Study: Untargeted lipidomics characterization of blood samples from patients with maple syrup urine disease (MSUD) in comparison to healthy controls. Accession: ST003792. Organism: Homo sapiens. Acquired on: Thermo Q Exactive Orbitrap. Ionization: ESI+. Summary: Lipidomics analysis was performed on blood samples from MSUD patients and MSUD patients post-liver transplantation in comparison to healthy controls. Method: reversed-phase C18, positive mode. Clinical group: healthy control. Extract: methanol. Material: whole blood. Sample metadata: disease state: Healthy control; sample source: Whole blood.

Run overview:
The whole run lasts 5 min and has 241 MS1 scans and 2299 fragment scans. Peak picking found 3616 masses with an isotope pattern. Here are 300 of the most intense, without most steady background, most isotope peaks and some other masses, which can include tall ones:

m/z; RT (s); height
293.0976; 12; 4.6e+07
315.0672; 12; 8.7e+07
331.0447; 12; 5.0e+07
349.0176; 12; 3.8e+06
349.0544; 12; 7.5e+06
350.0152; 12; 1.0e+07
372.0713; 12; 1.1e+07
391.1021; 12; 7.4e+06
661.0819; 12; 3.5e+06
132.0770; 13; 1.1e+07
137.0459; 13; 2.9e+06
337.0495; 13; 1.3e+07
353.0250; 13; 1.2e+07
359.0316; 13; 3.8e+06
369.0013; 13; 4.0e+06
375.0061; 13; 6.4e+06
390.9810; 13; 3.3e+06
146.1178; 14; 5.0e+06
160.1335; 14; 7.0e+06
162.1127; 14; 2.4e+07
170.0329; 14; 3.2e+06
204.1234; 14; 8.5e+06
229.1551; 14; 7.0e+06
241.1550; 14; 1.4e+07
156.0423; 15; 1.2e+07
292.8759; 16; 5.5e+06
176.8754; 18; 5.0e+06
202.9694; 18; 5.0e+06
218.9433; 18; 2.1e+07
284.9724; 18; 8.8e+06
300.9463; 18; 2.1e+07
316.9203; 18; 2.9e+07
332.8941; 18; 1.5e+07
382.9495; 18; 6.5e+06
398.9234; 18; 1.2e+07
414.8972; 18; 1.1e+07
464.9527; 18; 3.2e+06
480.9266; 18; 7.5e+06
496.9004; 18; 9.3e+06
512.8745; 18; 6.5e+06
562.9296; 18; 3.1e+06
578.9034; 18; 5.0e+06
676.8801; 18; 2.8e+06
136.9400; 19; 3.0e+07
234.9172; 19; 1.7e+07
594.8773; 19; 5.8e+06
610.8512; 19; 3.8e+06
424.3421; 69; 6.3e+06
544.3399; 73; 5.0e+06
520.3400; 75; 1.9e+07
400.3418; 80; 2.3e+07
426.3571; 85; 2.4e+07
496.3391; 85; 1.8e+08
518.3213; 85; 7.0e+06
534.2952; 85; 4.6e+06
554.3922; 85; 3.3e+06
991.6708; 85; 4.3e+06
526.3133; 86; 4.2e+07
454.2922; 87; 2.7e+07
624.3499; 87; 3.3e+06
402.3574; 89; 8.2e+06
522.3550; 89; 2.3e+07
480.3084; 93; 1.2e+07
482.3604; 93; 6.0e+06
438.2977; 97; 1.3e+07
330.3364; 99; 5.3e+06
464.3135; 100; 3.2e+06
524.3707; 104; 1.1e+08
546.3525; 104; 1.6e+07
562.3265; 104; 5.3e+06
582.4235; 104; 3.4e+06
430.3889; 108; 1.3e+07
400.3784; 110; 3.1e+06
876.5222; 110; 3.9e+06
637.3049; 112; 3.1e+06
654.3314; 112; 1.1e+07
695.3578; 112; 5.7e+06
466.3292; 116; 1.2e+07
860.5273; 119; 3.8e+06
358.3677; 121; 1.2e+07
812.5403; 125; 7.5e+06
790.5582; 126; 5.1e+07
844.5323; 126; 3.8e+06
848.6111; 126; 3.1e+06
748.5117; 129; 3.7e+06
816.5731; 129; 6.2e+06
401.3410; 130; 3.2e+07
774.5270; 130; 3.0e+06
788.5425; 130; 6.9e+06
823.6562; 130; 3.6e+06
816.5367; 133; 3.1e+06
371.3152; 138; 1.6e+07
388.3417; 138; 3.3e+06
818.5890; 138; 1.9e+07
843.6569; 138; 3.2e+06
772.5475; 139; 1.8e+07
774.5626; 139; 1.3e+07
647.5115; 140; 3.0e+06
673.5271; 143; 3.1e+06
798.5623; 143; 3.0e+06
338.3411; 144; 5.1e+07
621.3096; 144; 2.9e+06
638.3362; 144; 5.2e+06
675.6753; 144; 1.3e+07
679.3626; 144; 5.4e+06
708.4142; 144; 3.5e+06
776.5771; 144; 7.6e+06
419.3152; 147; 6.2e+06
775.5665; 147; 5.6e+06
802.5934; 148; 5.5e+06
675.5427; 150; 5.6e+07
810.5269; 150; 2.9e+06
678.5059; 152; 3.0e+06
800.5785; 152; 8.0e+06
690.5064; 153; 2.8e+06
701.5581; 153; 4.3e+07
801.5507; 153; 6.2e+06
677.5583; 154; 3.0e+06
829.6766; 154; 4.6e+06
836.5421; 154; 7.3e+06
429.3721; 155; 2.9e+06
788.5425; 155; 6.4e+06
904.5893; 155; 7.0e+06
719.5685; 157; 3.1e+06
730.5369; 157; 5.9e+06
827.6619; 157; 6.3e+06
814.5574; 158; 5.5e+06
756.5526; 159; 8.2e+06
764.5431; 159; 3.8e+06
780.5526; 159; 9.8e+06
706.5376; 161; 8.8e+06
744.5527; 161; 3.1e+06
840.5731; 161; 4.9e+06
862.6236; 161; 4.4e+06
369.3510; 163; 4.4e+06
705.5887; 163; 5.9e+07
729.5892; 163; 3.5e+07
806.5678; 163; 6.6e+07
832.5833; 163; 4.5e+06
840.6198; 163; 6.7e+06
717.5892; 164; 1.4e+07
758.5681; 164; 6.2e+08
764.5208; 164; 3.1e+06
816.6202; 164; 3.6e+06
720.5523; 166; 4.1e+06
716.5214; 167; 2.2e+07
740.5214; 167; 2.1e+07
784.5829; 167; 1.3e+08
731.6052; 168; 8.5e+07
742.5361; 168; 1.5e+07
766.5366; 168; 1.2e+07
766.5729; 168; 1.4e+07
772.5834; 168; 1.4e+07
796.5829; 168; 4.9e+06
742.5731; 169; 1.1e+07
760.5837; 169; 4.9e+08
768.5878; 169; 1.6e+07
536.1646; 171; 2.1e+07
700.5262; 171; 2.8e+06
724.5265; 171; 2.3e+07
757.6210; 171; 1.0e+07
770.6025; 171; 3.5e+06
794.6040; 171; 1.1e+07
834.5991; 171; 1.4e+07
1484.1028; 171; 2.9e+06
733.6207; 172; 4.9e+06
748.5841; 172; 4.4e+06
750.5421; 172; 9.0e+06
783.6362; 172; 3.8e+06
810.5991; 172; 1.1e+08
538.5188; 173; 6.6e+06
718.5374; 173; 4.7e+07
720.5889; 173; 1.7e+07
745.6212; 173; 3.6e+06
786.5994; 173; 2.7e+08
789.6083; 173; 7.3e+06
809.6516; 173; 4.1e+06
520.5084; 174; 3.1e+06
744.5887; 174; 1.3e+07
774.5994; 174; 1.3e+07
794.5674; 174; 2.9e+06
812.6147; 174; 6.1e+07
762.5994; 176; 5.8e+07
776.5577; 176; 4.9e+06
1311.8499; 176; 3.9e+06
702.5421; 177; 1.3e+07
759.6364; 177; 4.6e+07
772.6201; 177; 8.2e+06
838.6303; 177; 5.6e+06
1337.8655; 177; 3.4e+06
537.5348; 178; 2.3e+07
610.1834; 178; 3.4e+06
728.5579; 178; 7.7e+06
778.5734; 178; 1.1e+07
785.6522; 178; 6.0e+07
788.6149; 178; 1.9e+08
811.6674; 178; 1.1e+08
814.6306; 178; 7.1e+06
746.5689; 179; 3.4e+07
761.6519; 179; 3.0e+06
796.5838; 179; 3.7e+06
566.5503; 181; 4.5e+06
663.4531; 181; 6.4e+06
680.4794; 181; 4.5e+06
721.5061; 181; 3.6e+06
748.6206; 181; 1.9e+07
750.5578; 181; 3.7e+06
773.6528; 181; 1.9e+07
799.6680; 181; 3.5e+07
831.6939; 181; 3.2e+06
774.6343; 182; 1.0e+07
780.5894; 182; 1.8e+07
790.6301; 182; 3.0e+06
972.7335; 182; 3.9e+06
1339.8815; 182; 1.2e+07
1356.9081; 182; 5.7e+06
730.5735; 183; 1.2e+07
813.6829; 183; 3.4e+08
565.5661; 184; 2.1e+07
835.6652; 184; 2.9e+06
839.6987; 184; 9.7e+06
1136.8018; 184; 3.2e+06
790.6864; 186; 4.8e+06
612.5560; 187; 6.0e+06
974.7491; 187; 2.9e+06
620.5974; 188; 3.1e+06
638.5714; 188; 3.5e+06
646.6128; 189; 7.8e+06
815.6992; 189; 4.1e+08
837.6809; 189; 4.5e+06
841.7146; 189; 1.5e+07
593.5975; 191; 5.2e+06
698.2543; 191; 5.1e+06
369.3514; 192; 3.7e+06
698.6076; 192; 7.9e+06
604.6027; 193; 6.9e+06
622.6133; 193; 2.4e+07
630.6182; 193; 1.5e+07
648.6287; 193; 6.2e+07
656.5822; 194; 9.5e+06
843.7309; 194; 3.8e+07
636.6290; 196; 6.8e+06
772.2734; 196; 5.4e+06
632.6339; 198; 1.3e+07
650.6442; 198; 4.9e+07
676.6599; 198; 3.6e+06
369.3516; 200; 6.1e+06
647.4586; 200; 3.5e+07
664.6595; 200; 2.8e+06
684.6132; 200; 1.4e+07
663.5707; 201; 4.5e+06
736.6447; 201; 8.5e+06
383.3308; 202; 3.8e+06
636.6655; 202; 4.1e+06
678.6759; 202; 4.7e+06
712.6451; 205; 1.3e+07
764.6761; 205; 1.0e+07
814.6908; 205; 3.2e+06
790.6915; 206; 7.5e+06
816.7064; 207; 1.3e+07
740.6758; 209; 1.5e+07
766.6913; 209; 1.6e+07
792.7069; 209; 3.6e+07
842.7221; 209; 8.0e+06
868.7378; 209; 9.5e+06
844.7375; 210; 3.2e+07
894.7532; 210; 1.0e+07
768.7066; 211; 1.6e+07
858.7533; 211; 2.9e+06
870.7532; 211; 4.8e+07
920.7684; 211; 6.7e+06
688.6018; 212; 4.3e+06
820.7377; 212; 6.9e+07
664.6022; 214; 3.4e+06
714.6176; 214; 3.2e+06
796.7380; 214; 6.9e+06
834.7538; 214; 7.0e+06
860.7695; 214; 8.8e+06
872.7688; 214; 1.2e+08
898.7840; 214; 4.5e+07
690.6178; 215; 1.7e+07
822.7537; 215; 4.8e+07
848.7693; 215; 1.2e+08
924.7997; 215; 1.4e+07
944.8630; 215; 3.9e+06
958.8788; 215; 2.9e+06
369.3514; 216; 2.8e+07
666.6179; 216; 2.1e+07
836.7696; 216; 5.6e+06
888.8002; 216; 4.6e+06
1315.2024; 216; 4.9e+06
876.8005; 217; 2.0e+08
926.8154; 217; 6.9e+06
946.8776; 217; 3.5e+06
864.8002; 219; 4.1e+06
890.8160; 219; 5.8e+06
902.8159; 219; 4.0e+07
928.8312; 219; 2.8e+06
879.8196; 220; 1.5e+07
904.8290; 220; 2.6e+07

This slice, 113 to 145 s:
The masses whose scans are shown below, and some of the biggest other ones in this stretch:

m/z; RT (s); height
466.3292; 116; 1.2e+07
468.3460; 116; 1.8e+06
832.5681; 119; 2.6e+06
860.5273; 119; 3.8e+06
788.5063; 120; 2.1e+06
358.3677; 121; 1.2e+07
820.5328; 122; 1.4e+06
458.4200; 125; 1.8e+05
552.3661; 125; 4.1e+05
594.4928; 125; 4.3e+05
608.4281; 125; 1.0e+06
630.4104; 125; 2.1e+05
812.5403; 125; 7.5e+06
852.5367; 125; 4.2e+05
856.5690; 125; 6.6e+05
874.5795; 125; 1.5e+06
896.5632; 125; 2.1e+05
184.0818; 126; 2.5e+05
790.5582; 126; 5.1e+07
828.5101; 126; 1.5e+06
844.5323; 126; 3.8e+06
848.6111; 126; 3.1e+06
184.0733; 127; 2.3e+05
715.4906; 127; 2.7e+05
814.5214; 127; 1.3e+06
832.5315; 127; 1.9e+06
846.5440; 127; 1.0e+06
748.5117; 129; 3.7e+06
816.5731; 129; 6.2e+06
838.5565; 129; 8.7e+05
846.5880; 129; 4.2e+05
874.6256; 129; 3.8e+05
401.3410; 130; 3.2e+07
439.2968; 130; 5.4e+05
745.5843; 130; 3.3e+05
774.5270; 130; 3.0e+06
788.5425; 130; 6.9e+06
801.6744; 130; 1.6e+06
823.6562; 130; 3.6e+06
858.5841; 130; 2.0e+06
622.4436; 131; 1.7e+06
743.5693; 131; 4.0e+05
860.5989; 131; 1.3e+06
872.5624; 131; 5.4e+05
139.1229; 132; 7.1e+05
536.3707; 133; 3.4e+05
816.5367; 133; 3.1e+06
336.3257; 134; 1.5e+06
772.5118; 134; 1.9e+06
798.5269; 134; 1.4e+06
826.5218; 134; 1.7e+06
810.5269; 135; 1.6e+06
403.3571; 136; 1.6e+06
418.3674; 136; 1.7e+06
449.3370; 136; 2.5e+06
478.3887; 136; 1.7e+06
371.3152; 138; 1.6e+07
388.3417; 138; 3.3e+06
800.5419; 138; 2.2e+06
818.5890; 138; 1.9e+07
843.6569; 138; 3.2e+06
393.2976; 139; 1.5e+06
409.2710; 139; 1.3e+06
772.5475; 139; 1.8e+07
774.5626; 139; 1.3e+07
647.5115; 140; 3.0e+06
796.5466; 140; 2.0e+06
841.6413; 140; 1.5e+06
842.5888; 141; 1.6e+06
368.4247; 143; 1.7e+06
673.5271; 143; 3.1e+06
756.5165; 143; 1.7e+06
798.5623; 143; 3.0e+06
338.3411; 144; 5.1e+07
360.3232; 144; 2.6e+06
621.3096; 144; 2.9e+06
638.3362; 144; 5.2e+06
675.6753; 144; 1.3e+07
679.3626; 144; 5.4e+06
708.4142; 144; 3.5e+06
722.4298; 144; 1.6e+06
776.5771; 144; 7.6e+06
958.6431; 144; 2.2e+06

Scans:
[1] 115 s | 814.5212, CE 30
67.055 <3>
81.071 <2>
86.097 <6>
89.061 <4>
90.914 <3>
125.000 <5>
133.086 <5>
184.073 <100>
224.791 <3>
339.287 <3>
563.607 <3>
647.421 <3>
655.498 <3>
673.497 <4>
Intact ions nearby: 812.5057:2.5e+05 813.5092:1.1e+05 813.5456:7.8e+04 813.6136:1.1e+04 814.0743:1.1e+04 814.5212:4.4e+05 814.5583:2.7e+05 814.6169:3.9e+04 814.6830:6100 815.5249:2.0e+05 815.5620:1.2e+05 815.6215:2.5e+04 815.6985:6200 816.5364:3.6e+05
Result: Ion formula probably C43H77NO11P+. Likely class: Glycerophospholipids.
Peak formulas, by exact mass: 86.097 C5H12N+; 125.000 C2H6O4P+; 184.073 C5H15NO4P+

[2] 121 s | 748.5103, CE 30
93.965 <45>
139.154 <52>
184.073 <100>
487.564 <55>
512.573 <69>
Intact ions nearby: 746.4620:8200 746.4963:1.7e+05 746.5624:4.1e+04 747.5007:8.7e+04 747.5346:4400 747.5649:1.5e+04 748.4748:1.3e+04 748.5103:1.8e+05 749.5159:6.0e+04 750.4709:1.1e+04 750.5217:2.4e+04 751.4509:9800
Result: Likely the lipid PS 33:1 (C39H74NO10P, [M+H]+).

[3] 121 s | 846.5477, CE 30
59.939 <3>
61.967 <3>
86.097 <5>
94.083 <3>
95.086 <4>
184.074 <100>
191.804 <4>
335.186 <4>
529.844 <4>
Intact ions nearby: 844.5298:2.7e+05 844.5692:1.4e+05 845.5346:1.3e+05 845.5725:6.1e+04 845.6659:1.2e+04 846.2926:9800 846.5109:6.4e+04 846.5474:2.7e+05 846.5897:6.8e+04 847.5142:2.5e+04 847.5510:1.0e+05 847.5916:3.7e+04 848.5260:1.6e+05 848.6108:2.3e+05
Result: Ion formula probably C44H81NO12P+. This scan alone may not settle the call.
Peak formulas, by exact mass: 86.097 C5H12N+; 184.074 C5H15NO4P+
Chance of each structure for C44H80NO12P [M+H]+: CCCCCCCCCCCCCCCC(=O)OCC(COP(=O)([O-])OCC[N+](C)(C)C)OC(=O)CCCC=CCC1C2CC(OO2)C1C=CC(CCCCC)OO 7%; CCCCCCC=CCCCCCCCC(=O)OC(COC(=O)CCCCC(=O)CC1C(O)CC(O)C1C=CC(O)CCCCC)COP(=O)([O-])OCC[N+](C)(C)C 4%; CCCCCCC=CCCCCCCCC(=O)OCC(COP(=O)([O-])OCC[N+](C)(C)C)OC(=O)CCCCC(=O)CC1C(O)CC(O)C1C=CC(O)CCCCC 3%; CCC=CCC(O)C=CC1OC(O)CC(O)C1CC=CCCCC(=O)OC(COC(=O)CCCCCCCCCCCCCCC)COP(=O)([O-])OCC[N+](C)(C)C 3%; not listed 83%

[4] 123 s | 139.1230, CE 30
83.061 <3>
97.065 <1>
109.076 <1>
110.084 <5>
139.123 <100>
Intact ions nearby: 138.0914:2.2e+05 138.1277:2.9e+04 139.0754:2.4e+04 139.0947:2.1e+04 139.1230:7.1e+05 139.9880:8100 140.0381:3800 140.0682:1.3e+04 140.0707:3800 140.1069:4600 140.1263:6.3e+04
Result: C8H15N2+; most likely C8H14N2 as [M+H]+. No structure assigned.
Peak formulas, by exact mass: 83.061 C4H7N2+; 109.076 C6H9N2+; 139.123 C8H15N2+ (precursor)

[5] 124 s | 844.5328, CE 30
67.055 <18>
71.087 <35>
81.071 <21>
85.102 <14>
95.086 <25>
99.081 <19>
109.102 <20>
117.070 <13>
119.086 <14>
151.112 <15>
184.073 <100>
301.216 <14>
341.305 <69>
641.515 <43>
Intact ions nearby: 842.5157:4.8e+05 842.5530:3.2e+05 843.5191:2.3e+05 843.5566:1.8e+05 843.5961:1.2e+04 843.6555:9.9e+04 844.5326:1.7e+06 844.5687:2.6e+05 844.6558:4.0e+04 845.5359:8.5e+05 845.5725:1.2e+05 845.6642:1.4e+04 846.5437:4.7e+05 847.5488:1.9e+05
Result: Likely the lipid PS 38:4;O2 (C44H78NO12P, [M+H]+).
Peak formulas, by exact mass: 67.055 C5H7+; 71.087 C5H11+; 81.071 C6H9+; 85.102 C6H13+; 95.086 C7H11+; 99.081 C6H11O+; 109.102 C8H13+; 117.070 C9H9+; 119.086 C9H11+; 151.112 C10H15O+; 184.073 C5H15NO4P+; 341.305 C21H41O3+

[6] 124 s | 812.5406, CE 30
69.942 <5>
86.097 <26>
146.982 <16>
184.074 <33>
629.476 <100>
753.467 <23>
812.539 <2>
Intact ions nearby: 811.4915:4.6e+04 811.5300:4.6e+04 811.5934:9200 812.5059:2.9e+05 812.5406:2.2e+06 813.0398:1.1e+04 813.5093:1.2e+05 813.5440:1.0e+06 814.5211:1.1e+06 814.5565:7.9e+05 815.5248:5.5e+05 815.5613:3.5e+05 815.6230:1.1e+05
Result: Tentatively the lipid PC 34:2;O2 (C42H80NO10P, [M+Na]+).
Peak formulas, by exact mass: 86.097 C5H12N+; 146.982 C2H5NaO4P+; 812.539 C42H80NNaO10P+ (precursor)

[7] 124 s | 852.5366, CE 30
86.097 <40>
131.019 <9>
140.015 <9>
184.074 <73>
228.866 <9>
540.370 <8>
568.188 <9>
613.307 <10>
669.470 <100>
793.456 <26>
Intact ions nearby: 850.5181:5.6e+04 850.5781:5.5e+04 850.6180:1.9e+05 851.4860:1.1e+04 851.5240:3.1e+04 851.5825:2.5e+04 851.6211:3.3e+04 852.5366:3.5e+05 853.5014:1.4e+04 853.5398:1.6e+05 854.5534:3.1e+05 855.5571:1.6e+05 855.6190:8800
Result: C44H80NNaO11P+; most likely C44H80NO11P as [M+Na]+. No structure assigned. Another ion of the same compound would help confirm this.
Peak formulas, by exact mass: 86.097 C5H12N+; 669.470 C41H66O5P+

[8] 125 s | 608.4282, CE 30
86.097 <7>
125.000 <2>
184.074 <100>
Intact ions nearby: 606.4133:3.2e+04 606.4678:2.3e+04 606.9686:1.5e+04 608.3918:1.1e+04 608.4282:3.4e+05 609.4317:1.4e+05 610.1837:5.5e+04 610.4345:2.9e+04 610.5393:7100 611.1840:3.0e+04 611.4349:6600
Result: Likely the lipid PC 23:0 (C31H62NO8P, [M+H]+).
Peak formulas, by exact mass: 86.097 C5H12N+; 184.074 C5H15NO4P+

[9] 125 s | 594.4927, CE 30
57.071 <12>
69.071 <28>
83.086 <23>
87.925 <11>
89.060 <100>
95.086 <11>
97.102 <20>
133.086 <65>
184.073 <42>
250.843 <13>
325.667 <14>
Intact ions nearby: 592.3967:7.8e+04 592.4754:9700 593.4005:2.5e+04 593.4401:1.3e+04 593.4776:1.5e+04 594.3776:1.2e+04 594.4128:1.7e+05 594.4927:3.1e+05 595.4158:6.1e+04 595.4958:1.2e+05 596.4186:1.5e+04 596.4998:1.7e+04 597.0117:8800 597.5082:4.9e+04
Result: Small ions: 97.102 C7H13+, 95.086 C7H11+, 89.060 C4H9O2+, 83.086 C6H11+, 69.071 C5H9+, 57.071 C4H9+.

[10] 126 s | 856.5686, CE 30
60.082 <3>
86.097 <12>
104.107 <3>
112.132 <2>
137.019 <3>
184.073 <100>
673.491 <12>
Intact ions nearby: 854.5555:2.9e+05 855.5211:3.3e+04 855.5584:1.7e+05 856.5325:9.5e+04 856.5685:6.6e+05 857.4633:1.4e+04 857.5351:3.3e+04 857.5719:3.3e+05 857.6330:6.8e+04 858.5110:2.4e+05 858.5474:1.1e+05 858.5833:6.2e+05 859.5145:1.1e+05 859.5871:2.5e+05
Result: Ion formula probably C44H84NNaO11P+. Another ion of the same compound would help confirm this.
Peak formulas, by exact mass: 86.097 C5H12N+

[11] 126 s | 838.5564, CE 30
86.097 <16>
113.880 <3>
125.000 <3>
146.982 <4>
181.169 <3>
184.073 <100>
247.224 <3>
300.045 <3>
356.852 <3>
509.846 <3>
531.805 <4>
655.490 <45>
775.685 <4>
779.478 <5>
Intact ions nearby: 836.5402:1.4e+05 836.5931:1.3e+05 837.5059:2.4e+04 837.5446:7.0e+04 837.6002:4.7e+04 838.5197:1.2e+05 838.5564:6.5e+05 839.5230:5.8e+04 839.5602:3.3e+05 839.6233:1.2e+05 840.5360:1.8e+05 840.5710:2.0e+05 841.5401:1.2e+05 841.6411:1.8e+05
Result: Ion formula probably C44H82NNaO10P+. Likely class: Glycerophospholipids. Another ion of the same compound would help confirm this.
Peak formulas, by exact mass: 86.097 C5H12N+; 146.982 C2H5NaO4P+; 655.490 C41H68O4P+

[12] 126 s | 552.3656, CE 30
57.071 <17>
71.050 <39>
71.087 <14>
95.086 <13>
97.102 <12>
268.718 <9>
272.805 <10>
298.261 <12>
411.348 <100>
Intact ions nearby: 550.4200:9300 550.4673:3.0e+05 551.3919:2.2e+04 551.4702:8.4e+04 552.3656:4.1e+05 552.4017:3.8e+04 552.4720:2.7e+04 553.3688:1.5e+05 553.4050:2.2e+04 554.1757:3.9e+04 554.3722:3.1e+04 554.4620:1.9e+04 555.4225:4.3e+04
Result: Ion formula probably C27H55NO8P+. Likely class: Glycerophospholipids. This scan alone may not settle the call.
Peak formulas, by exact mass: 57.071 C4H9+; 71.050 C4H7O+; 71.087 C5H11+; 95.086 C7H11+; 97.102 C7H13+; 411.348 C25H47O4+

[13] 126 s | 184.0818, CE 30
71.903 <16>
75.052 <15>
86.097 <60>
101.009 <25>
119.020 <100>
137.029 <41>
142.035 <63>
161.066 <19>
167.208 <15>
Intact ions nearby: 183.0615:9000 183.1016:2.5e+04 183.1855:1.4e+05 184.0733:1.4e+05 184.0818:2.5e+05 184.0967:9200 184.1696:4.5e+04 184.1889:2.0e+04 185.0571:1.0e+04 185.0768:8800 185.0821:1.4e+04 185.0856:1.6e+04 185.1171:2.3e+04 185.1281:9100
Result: Mass differences fit C3H6 to 142.035. Small ions: 86.097 C5H12N+.

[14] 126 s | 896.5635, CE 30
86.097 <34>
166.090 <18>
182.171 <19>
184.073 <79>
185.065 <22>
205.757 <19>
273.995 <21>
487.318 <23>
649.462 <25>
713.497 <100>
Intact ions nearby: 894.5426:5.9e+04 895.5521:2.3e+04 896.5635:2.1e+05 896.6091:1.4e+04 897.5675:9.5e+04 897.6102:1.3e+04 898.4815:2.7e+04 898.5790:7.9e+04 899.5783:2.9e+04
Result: Ion formula probably C48H83NO12P+. This scan alone may not settle the call.
Peak formulas, by exact mass: 86.097 C5H12N+; 487.318 C25H45NO8+•; 649.462 C38H66O6P+

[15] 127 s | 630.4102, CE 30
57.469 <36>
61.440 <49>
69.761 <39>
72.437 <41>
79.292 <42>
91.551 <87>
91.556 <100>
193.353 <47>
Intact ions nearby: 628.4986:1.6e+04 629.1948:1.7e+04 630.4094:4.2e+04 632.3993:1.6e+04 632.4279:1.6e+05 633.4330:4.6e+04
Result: Appears at about the same time as scan 8, and together they fit one molecule, C31H62NO8P, as [M+H]+ there and [M+Na]+ here. That would make the ion C31H62NNaO8P+.

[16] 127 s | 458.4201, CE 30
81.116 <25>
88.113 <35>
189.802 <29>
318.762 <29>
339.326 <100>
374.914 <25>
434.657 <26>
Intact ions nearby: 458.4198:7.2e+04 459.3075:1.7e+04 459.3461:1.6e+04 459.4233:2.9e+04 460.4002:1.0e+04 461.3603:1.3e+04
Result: Ion formula probably C27H56NO4+.
Peak formulas, by exact mass: 88.113 C5H14N+; 339.326 C22H43O2+

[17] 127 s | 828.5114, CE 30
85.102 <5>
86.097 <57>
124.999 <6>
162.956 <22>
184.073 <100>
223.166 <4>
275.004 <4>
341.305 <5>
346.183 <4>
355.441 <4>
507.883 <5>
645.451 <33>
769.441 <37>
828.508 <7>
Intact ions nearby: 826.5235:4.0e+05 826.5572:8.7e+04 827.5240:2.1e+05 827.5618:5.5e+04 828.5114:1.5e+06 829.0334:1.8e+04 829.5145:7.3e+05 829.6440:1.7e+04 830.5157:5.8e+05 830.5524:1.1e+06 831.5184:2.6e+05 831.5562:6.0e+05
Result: Ion formula probably C42H80KNO10P+. Another ion of the same compound would help confirm this.
Peak formulas, by exact mass: 85.102 C6H13+; 86.097 C5H12N+; 162.956 C2H5KO4P+; 346.183 C23H24NO2+

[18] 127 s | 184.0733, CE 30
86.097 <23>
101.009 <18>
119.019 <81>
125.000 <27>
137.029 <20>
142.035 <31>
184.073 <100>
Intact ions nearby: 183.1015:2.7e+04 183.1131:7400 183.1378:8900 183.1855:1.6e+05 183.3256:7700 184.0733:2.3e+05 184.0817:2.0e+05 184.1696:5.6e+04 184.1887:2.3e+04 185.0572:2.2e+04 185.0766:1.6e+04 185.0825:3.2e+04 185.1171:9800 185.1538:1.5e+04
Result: Ion formula C5H15NO4P+; adduct and structure open. This scan alone may not settle the call. The spectrum may be mixed.

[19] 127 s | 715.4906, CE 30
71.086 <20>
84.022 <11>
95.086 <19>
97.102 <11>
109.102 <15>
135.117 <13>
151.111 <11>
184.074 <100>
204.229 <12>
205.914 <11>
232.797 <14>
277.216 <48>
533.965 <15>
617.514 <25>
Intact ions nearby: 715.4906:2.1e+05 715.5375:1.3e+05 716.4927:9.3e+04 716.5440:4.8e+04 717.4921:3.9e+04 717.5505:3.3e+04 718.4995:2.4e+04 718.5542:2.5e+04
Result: Small ions: 135.117 C10H15+, 109.102 C8H13+, 97.102 C7H13+, 95.086 C7H11+, 71.086 C5H11+.

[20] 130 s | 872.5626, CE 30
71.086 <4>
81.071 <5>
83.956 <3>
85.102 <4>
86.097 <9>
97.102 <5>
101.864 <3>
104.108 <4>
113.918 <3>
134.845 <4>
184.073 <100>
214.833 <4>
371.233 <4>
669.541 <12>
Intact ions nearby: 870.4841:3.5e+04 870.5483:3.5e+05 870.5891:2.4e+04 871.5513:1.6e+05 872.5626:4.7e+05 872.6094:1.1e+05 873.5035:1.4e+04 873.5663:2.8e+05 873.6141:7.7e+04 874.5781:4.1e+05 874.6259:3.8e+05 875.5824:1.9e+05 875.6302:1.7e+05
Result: Ion formula probably C46H83NO12P+.
Peak formulas, by exact mass: 81.071 C6H9+; 86.097 C5H12N+; 97.102 C7H13+; 184.073 C5H15NO4P+; 669.541 C43H74O3P+

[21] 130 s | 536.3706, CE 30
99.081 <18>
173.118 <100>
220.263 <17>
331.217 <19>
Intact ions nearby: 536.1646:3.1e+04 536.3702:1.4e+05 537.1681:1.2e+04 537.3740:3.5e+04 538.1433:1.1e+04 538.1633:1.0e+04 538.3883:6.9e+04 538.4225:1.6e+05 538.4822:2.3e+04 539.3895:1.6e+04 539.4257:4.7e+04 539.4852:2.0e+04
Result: Likely the lipid PA O-24:2 (C27H51O7P, [M+NH4]+).
Peak formulas, by exact mass: 99.081 C6H11O+; 173.118 C9H17O3+

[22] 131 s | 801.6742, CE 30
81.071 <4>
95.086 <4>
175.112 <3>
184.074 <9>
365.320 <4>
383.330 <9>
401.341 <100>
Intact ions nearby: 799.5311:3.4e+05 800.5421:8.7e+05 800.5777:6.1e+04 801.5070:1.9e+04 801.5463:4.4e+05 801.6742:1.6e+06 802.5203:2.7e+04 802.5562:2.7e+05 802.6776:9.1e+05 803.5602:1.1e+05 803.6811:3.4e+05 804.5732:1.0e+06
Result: Ion formula C54H89O4+; adduct and structure open.

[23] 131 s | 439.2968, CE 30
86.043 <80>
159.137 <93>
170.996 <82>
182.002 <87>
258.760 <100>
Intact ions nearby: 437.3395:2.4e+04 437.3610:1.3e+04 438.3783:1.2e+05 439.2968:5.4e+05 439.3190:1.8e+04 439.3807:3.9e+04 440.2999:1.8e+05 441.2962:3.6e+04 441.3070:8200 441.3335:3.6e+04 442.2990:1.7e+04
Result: Ion formula C27H44KO2+; adduct and structure open. Another ion of the same compound would help confirm this. Some main peaks are unassigned, so the spectrum may be mixed.

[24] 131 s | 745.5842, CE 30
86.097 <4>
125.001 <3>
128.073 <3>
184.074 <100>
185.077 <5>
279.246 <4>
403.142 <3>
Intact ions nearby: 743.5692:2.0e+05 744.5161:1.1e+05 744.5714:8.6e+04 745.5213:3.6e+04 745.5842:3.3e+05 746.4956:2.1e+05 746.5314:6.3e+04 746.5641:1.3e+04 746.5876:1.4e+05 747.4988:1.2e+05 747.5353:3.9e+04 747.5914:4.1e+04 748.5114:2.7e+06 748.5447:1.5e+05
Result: C41H82N2O7P+; most likely C41H81N2O7P as [M+H]+. No structure assigned.
Peak formulas, by exact mass: 184.074 C5H15NO4P+

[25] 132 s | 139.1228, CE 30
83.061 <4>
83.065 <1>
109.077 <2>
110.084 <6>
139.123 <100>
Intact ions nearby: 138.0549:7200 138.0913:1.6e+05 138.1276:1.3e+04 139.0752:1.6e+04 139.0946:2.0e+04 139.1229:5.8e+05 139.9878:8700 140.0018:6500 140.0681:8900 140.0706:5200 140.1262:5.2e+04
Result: C8H15N2+; most likely C8H14N2 as [M+H]+. No structure assigned.
Peak formulas, by exact mass: 83.061 C4H7N2+; 109.077 C6H9N2+; 139.123 C8H15N2+ (precursor)

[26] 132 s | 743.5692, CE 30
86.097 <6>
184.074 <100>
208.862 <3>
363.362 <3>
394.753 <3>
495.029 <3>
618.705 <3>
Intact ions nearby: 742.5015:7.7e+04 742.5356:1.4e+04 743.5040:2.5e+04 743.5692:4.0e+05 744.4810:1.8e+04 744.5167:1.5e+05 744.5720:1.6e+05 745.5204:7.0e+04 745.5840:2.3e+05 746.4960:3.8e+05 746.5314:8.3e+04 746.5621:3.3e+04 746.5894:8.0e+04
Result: C41H80N2O7P+; most likely C41H79N2O7P as [M+H]+. No structure assigned.
Peak formulas, by exact mass: 86.097 C5H12N+; 184.074 C5H15NO4P+

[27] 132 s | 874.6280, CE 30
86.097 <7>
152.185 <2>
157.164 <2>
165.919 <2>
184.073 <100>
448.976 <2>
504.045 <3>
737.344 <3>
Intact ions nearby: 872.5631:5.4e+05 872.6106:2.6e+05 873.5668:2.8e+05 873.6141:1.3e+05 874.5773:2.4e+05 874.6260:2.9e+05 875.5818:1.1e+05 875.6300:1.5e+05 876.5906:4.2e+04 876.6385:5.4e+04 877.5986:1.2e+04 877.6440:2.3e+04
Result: Ion formula probably C51H89NO8P+. Likely class: Glycerophospholipids. This scan alone may not settle the call.
Peak formulas, by exact mass: 86.097 C5H12N+; 184.073 C5H15NO4P+

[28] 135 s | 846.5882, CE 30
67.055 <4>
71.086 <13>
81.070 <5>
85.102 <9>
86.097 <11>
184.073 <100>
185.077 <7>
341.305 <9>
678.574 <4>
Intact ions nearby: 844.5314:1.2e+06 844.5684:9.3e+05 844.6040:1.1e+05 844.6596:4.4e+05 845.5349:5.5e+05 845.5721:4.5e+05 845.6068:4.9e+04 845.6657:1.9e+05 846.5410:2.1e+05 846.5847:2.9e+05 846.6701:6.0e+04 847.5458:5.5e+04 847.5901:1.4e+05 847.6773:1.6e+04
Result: C45H85NO11P+; most likely C45H84NO11P as [M+H]+. No structure assigned. Likely class: Glycerophospholipids. This scan alone may not settle the call.
Peak formulas, by exact mass: 67.055 C5H7+; 71.086 C5H11+; 81.070 C6H9+; 85.102 C6H13+; 86.097 C5H12N+; 184.073 C5H15NO4P+

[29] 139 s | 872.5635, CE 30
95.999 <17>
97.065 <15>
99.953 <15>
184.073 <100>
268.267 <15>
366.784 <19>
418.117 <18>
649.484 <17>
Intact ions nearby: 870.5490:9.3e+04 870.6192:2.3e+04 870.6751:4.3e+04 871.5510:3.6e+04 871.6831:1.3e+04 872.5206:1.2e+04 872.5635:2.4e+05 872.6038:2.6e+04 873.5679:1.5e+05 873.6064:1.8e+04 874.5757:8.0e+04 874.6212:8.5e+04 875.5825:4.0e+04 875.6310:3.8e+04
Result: C46H83NO12P+; most likely C46H82NO12P as [M+H]+. No structure assigned. This scan alone may not settle the call.
Peak formulas, by exact mass: 97.065 C6H9O+; 418.117 C20H20NO9+; 649.484 C35H70O8P+

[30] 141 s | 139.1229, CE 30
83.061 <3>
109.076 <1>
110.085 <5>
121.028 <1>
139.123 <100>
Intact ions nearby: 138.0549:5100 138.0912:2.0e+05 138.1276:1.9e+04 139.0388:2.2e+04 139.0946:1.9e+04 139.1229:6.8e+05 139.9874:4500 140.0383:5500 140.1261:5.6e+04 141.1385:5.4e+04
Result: C8H15N2+; most likely C8H14N2 as [M+H]+. No structure assigned.
Peak formulas, by exact mass: 83.061 C4H7N2+; 109.076 C6H9N2+; 139.123 C8H15N2+ (precursor)

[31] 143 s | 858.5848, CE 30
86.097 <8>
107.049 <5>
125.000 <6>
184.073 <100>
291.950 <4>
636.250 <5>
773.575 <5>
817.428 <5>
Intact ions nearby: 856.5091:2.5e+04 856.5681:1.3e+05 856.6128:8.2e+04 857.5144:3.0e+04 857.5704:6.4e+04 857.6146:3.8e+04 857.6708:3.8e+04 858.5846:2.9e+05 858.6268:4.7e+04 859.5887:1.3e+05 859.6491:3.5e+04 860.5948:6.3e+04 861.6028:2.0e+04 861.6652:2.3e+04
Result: C46H85NO11P+; most likely C46H84NO11P as [M+H]+. No structure assigned. Likely class: Glycerophospholipids.
Peak formulas, by exact mass: 86.097 C5H12N+; 107.049 C7H7O+; 125.000 C2H6O4P+; 184.073 C5H15NO4P+; 773.575 C43H82O9P+
Chance of each structure for C46H84NO11P [M+H]+: CCC=CCC(C=CC1C2CC(OO2)C1CC=CCCCC(=O)OC(COCCCCCCCCCCCCCCCCCC)COP(=O)([O-])OCC[N+](C)(C)C)OO 5%; CCCCCCCCCCCCCCCCCC(=O)OCC(COP(=O)([O-])OCC[N+](C)(C)C)OC(=O)CCCC=CCC1C(O)CC(=O)C1C=CC(O)CCCCC 4%; not listed 91%

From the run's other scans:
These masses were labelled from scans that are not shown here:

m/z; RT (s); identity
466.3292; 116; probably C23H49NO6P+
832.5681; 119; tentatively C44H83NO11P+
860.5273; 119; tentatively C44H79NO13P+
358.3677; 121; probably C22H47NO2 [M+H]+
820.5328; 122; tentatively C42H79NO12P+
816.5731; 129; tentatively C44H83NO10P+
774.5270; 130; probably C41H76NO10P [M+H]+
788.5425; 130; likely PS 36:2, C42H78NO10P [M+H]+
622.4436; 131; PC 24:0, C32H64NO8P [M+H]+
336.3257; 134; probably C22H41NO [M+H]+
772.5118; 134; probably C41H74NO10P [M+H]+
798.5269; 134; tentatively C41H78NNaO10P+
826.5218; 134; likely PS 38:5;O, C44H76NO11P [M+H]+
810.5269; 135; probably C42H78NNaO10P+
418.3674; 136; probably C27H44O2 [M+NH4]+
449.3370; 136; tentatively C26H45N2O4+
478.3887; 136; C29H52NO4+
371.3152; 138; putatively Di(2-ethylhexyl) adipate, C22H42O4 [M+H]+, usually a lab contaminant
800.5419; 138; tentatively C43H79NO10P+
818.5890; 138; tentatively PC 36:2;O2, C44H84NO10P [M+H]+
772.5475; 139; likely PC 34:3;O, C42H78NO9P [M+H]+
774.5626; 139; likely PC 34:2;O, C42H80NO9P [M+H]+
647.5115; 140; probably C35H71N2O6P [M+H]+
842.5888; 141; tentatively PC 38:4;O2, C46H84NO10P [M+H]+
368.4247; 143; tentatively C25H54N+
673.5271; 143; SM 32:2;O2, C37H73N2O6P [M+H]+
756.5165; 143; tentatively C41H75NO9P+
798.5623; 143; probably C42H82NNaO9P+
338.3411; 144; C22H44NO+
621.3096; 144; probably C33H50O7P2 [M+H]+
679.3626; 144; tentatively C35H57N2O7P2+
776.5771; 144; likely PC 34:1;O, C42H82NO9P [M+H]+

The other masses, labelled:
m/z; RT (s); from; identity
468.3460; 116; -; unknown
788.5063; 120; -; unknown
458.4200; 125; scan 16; tentatively C27H56NO4+
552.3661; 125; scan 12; tentatively C27H55NO8P+
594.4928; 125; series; probably a PEG-type polymer or detergent, in a series with steps of C2H4O
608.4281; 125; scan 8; likely PC 23:0, C31H62NO8P [M+H]+
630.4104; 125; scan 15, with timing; probably [M+Na]+ of the molecule that gives 608.4281 (likely PC 23:0)
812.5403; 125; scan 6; tentatively PC 34:2;O2, C42H80NO10P [M+Na]+
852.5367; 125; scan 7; probably C44H80NO11P [M+Na]+
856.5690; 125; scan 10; tentatively C44H84NNaO11P+
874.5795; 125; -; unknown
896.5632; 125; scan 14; tentatively C48H83NO12P+
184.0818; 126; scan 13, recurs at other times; unknown (perhaps background, or a peak's tail)
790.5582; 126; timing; probably [M+H]+ of the molecule that gives 812.5403 (tentatively PC 34:2;O2)
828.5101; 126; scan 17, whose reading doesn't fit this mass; unknown
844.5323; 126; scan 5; likely PS 38:4;O2, C44H78NO12P [M+H]+
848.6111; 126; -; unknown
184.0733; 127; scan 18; probably C5H15NO4P+ (the spectrum may be mixed)
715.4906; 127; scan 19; unknown
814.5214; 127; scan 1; tentatively C43H77NO11P+
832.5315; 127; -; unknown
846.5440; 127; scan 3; tentatively C44H81NO12P+
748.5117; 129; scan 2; likely PS 33:1, C39H74NO10P [M+H]+
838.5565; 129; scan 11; tentatively C44H82NNaO10P+
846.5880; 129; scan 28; probably C45H84NO11P [M+H]+
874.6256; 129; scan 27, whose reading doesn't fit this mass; unknown
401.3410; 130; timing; probably [M+H]+ of the molecule that gives 439.2968 (C27H44O2)
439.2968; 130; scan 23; probably C27H44KO2+ (the spectrum may be mixed), which with 401.3410, 801.6744 and 823.6562 fits [M+K]+ of C27H44O2
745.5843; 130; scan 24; probably C41H81N2O7P [M+H]+
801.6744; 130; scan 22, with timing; probably [2M+H]+ of the molecule that gives 439.2968 (C27H44O2)
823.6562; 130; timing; probably [2M+Na]+ of the molecule that gives 439.2968 (C27H44O2)
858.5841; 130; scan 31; probably C46H84NO11P [M+H]+
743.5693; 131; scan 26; probably C41H79N2O7P [M+H]+
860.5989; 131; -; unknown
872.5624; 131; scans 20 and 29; probably C46H82NO12P [M+H]+
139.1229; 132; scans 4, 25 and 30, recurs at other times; probably C8H14N2 [M+H]+ (perhaps background, or a peak's tail)
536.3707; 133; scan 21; likely PA O-24:2, C27H51O7P [M+NH4]+
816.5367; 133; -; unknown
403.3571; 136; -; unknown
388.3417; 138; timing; probably [M+NH4]+ of the molecule that gives 371.3152 (putatively Di(2-ethylhexyl) adipate), usually a lab contaminant
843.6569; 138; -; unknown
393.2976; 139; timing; probably [M+Na]+ of the molecule that gives 371.3152 (putatively Di(2-ethylhexyl) adipate), usually a lab contaminant
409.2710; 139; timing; probably [M+K]+ of the molecule that gives 371.3152 (putatively Di(2-ethylhexyl) adipate), usually a lab contaminant
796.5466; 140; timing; probably [M+Na]+ of the molecule that gives 774.5626 (likely PC 34:2;O)
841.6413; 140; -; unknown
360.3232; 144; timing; probably [M+Na]+ of the molecule that gives 338.3411 (C22H43NO)
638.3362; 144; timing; probably [M+NH4]+ of the molecule that gives 621.3096 (C33H50O7P2)
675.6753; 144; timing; probably [2M+H]+ of the molecule that gives 338.3411 (C22H43NO)
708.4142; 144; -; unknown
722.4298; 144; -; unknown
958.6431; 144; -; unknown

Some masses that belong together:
- At 125 s, 2 masses probably come from one molecule, likely PC 23:0 (C31H62NO8P): 608.4281 [M+H]+ and 630.4104 [M+Na]+.
- At 125 s, 2 masses probably come from one molecule, tentatively PC 34:2;O2 (C42H80NO10P): 812.5403 [M+Na]+ and 790.5582 [M+H]+.
- At 130 s, 4 masses probably come from one molecule, C27H44O2: 439.2968 [M+K]+, 401.3410 [M+H]+, 801.6744 [2M+H]+ and 823.6562 [2M+Na]+.
- At 138 s, 4 masses probably come from one molecule, putatively Di(2-ethylhexyl) adipate (C22H42O4), usually a lab contaminant: 371.3152 [M+H]+, 393.2976 [M+Na]+, 388.3417 [M+NH4]+ and 409.2710 [M+K]+.
- At 139 s, 2 masses probably come from one molecule, likely PC 34:2;O (C42H80NO9P): 774.5626 [M+H]+ and 796.5466 [M+Na]+.
- At 144 s, 2 masses probably come from one molecule, C33H50O7P2: 621.3096 [M+H]+ and 638.3362 [M+NH4]+.
- At 144 s, 3 masses probably come from one molecule, C22H43NO: 338.3411 [M+H]+, 360.3232 [M+Na]+ and 675.6753 [2M+H]+.